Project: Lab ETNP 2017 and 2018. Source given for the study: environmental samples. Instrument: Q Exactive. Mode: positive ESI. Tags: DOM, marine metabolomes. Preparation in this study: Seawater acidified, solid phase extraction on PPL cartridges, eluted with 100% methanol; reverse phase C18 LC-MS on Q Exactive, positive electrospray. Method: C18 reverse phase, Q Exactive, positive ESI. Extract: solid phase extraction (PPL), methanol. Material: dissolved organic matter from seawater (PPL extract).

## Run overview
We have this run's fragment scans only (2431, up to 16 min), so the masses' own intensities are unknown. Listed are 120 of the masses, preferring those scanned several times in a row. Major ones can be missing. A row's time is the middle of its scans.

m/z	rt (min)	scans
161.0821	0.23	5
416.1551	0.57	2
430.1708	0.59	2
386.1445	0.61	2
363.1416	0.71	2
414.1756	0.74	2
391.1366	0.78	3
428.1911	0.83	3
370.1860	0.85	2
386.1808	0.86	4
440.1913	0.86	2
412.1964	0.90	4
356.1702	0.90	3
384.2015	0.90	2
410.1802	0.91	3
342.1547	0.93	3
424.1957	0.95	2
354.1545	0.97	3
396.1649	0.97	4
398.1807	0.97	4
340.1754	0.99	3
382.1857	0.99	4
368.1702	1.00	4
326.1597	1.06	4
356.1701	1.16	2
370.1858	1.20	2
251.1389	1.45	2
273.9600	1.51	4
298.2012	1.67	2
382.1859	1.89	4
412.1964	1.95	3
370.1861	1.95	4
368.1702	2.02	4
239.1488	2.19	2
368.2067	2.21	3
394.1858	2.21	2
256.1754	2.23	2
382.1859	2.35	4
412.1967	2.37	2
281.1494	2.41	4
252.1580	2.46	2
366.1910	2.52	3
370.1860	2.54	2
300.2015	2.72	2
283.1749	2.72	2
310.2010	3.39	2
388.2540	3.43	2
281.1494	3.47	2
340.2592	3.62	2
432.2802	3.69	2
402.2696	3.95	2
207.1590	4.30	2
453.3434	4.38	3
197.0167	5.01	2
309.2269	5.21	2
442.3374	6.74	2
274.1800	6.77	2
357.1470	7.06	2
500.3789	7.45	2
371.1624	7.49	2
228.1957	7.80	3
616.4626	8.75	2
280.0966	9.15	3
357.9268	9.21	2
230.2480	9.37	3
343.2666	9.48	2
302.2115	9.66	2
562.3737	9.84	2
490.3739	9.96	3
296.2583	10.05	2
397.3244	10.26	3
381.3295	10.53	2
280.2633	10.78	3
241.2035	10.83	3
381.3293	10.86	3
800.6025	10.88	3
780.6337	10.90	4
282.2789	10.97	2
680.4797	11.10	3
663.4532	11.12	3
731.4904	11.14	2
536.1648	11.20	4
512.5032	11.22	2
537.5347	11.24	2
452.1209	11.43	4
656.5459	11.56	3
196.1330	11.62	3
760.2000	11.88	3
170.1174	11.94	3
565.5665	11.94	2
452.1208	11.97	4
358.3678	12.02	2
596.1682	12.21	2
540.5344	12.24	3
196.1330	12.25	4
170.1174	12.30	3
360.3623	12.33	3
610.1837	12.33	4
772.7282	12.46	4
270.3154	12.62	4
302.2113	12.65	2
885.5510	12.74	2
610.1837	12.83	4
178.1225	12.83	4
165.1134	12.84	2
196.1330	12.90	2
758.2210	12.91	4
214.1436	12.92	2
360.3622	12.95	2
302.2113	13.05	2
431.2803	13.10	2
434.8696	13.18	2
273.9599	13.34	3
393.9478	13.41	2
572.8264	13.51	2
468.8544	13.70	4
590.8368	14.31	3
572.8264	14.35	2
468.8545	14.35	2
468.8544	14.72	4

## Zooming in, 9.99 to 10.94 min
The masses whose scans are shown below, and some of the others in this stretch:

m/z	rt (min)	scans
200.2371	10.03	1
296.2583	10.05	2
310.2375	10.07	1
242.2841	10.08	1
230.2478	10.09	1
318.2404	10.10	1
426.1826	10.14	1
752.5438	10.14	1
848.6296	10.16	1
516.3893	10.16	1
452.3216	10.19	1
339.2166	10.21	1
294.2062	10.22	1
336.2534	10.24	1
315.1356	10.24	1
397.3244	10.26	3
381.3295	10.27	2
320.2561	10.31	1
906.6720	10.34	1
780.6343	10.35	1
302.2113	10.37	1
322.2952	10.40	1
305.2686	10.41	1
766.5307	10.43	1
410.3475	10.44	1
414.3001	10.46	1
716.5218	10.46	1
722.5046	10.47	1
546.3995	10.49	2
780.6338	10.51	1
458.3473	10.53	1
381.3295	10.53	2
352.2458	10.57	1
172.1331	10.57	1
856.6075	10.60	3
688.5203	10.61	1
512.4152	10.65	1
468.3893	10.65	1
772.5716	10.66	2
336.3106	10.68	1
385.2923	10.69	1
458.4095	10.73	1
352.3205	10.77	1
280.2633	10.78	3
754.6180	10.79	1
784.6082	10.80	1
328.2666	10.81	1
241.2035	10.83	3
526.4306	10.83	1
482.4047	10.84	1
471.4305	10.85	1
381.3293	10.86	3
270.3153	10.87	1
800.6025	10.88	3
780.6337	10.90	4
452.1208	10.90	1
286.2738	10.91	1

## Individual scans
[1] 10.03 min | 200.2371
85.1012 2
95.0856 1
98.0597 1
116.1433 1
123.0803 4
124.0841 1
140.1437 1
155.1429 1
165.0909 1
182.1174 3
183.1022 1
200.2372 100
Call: Tentative composition C13H30N+.

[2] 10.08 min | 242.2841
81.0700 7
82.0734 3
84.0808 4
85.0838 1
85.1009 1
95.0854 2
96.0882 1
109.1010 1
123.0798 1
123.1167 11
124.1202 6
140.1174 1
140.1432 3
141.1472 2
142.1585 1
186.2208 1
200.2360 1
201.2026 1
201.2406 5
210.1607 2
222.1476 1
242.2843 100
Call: Composition C16H36N+; not identified further.

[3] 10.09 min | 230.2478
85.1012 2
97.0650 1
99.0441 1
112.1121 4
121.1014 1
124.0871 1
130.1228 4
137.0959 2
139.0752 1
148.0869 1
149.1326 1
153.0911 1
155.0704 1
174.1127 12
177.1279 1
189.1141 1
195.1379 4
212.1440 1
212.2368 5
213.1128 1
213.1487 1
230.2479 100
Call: Mass differences fit H2O to 212.2368. Tentative composition C14H32NO+.

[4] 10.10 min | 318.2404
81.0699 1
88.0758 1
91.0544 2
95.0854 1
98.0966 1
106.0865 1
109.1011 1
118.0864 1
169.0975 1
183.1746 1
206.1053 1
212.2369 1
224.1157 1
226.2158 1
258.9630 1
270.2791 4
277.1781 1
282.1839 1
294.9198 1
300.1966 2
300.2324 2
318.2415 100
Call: Composition C18H33NNaO2+; not identified further. This ion alone may not settle the call.

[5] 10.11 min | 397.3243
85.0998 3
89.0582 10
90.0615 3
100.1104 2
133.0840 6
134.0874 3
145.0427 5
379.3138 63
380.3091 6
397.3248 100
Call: Mass differences fit H2O to 379.3138. Candidate ion formulas, none certain: C23H45N2OS+, score 0.16.

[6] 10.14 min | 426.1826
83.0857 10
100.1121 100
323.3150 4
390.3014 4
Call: By mass alone: 100.1121 C6H14N+, 83.0857 C6H11+. Candidate ion formulas, none certain: C24H29NO4P+, score 0.31.

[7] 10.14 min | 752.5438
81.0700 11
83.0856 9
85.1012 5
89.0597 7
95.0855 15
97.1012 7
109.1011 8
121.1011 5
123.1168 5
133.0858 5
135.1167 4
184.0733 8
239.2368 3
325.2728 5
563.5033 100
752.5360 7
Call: PG 33:1, C39H75O10P, [M+NH4]+; phosphatidylglycerol (or its isomer BMP) by its class-specific fragments.

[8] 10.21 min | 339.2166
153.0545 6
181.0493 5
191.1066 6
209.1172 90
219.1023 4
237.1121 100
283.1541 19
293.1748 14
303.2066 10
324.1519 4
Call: C19H31O5+; most likely C19H30O5 as [M+H]+. No structure assigned. Likely class: Carboxylic acids and derivatives.

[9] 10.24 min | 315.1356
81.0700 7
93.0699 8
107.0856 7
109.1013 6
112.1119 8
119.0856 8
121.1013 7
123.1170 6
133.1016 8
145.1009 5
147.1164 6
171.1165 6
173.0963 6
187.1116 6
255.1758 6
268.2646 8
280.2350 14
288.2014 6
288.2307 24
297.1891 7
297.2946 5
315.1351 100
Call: By mass alone: 133.1016 C10H13+, 119.0856 C9H11+, 112.1119 C7H14N+, 93.0699 C7H9+, 81.0700 C6H9+.

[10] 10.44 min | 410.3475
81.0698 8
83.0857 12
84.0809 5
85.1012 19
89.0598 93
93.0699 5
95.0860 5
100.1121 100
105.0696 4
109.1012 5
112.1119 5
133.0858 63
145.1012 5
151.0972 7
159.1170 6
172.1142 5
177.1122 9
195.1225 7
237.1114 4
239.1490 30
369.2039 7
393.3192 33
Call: Composition C21H48NO6+; not identified further. Likely class: Organooxygen compounds.

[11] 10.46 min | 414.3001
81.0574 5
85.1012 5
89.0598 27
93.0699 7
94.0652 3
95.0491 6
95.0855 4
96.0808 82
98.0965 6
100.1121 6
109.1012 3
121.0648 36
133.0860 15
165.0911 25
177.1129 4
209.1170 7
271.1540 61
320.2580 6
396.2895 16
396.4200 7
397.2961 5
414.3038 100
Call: Mass differences fit H2O to 396.2895. By mass alone: 165.0911 C10H13O2+, 133.0860 C6H13O3+, 121.0648 C8H9O+, 96.0808 C6H10N+, 89.0598 C4H9O2+. Often a marker: 133.0860 (polyethylene glycol unit), 89.0598 (polyethylene glycol unit); isomers are possible.

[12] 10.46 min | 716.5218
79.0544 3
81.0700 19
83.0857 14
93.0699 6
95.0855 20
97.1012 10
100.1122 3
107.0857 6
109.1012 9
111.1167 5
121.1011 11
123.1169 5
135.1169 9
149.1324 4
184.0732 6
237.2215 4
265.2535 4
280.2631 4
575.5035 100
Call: Composition C39H75NO8P+; not identified further. Likely class: Glycerophospholipids.

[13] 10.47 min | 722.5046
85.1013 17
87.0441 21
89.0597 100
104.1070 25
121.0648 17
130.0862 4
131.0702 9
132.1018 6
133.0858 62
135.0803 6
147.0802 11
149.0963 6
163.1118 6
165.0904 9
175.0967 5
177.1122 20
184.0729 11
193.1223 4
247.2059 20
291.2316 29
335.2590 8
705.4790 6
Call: Composition C37H72NO12+; not identified further. Likely class: Phenol ethers.

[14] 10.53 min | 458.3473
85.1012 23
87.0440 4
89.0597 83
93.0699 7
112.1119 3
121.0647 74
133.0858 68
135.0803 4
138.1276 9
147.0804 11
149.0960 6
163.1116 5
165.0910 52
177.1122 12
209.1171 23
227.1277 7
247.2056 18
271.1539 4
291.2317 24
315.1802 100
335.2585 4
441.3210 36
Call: Composition C25H48NO6+; not identified further. Likely class: Benzene and substituted derivatives.

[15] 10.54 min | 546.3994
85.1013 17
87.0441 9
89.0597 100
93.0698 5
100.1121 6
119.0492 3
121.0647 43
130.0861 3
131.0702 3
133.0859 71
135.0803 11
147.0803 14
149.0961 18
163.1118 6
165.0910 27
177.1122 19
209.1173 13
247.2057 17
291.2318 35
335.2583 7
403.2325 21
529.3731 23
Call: Composition C29H56NO8+; not identified further. Likely class: Benzene and substituted derivatives.

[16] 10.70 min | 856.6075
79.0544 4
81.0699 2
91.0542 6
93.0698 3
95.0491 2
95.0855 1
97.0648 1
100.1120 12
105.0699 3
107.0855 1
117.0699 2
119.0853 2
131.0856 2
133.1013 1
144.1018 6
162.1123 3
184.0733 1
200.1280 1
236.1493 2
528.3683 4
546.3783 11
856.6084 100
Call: Lipid: DGTS 44:12 (C54H81NO7, [M+H]+).

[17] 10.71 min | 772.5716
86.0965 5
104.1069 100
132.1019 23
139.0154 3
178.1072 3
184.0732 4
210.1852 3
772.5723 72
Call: Tentative composition C46H78NO8+.

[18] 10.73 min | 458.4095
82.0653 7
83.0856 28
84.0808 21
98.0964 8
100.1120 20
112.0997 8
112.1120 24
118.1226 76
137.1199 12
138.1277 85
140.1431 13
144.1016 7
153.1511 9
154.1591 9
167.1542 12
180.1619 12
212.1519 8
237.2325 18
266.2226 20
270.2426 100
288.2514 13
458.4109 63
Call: By mass alone: 138.1277 C9H16N+, 118.1226 C6H16NO+, 112.1120 C7H14N+, 84.0808 C5H10N+, 83.0856 C6H11+. Often a marker: 84.0808 (lysine or pipecolate immonium); isomers are possible.

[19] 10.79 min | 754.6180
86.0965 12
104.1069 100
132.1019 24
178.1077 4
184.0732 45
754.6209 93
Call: By mass alone: 132.1019 C6H14NO2+, 104.1069 C5H14NO+, 86.0965 C5H12N+. Often a marker: 104.1069 (choline); isomers are possible.

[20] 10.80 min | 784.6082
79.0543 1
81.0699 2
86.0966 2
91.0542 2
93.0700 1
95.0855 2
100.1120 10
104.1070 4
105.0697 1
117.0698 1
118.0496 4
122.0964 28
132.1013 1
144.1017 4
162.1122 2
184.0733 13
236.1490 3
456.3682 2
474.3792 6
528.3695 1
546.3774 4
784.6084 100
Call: Level 3: DGTS 38:6 | C48H81NO7 | [M+H]+. Only the total of carbons and double bonds is known.

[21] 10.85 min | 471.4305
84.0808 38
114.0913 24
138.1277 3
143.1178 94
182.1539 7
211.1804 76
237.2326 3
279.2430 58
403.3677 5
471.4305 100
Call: C31H55N2O+; most likely C31H54N2O as [M+H]+. No structure assigned. Likely class: Prenol lipids.

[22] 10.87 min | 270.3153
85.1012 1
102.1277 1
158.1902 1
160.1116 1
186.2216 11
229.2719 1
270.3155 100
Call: Composition C18H40N+; not identified further. Likely class: Organonitrogen compounds.

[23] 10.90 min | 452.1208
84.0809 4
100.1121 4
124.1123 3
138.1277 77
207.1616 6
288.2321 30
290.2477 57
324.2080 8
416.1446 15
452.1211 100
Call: Mass differences fit HCl to 416.1446. By mass alone: 138.1277 C9H16N+.

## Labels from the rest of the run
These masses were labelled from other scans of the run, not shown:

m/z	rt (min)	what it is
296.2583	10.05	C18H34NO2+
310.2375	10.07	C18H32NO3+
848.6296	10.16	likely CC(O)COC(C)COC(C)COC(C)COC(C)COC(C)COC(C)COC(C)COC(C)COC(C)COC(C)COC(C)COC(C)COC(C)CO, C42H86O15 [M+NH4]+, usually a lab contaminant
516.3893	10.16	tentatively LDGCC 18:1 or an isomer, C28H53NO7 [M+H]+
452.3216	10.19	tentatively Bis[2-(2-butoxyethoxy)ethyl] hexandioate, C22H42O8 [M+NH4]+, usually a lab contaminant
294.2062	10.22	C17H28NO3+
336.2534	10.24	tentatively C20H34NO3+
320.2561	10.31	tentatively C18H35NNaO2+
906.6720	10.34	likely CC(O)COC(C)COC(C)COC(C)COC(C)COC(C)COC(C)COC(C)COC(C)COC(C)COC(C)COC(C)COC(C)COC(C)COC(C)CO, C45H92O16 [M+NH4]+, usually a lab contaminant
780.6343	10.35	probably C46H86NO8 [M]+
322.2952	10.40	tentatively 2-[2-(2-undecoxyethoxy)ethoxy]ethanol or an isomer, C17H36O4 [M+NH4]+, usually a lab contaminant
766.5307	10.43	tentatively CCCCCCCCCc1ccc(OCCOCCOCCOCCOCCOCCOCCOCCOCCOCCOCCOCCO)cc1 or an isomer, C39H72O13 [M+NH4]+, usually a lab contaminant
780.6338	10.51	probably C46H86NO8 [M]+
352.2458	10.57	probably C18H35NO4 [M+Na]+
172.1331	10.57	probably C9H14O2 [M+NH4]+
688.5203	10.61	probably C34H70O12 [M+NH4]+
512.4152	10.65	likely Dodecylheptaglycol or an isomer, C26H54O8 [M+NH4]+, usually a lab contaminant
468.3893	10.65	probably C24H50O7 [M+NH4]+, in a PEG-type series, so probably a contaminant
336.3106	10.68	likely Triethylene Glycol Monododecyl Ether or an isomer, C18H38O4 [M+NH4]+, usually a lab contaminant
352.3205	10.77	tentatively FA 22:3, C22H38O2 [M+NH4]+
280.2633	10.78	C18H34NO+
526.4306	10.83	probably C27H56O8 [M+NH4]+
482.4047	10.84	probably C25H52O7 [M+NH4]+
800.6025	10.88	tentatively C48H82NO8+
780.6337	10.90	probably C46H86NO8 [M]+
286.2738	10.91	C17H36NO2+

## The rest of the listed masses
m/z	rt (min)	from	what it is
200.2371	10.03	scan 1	tentatively C13H30N+
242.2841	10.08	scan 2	probably C16H36N+
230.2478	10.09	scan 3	tentatively C14H32NO+
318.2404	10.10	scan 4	probably C18H33NNaO2+
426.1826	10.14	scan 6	not assigned
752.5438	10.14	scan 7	PG 33:1 or its isomer BMP, C39H75O10P [M+NH4]+
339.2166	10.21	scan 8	probably C19H30O5 [M+H]+
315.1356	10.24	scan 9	not assigned
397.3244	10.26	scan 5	not assigned
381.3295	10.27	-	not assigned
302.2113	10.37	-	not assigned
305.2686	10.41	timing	probably [M+H]+ of the molecule that gives 322.2952 (tentatively 2-[2-(2-undecoxyethoxy)ethoxy]ethanol or an isomer), usually a lab contaminant
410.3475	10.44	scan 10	C21H48NO6+
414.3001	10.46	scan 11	not assigned
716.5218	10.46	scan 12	C39H75NO8P+
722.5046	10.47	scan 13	C37H72NO12+, in a PEG-type series, so probably a contaminant
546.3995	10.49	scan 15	C29H56NO8+, in a PEG-type series, so probably a contaminant
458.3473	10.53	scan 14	C25H48NO6+, in a PEG-type series, so probably a contaminant
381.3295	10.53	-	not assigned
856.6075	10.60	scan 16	DGTS 44:12, C54H81NO7 [M+H]+
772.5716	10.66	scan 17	tentatively C46H78NO8+
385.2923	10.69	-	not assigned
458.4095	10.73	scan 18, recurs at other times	not assigned (perhaps background, or a peak's tail)
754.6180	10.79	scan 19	not assigned
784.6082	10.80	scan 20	DGTS 38:6, C48H81NO7 [M+H]+
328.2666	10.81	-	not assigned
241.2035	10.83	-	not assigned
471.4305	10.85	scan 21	probably C31H54N2O [M+H]+
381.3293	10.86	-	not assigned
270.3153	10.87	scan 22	C18H40N+
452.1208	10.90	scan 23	not assigned

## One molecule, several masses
- At 10.40 min, 2 masses probably come from one molecule, tentatively 2-[2-(2-undecoxyethoxy)ethoxy]ethanol or an isomer (C17H36O4), usually a lab contaminant: 322.2952 [M+NH4]+ and 305.2686 [M+H]+.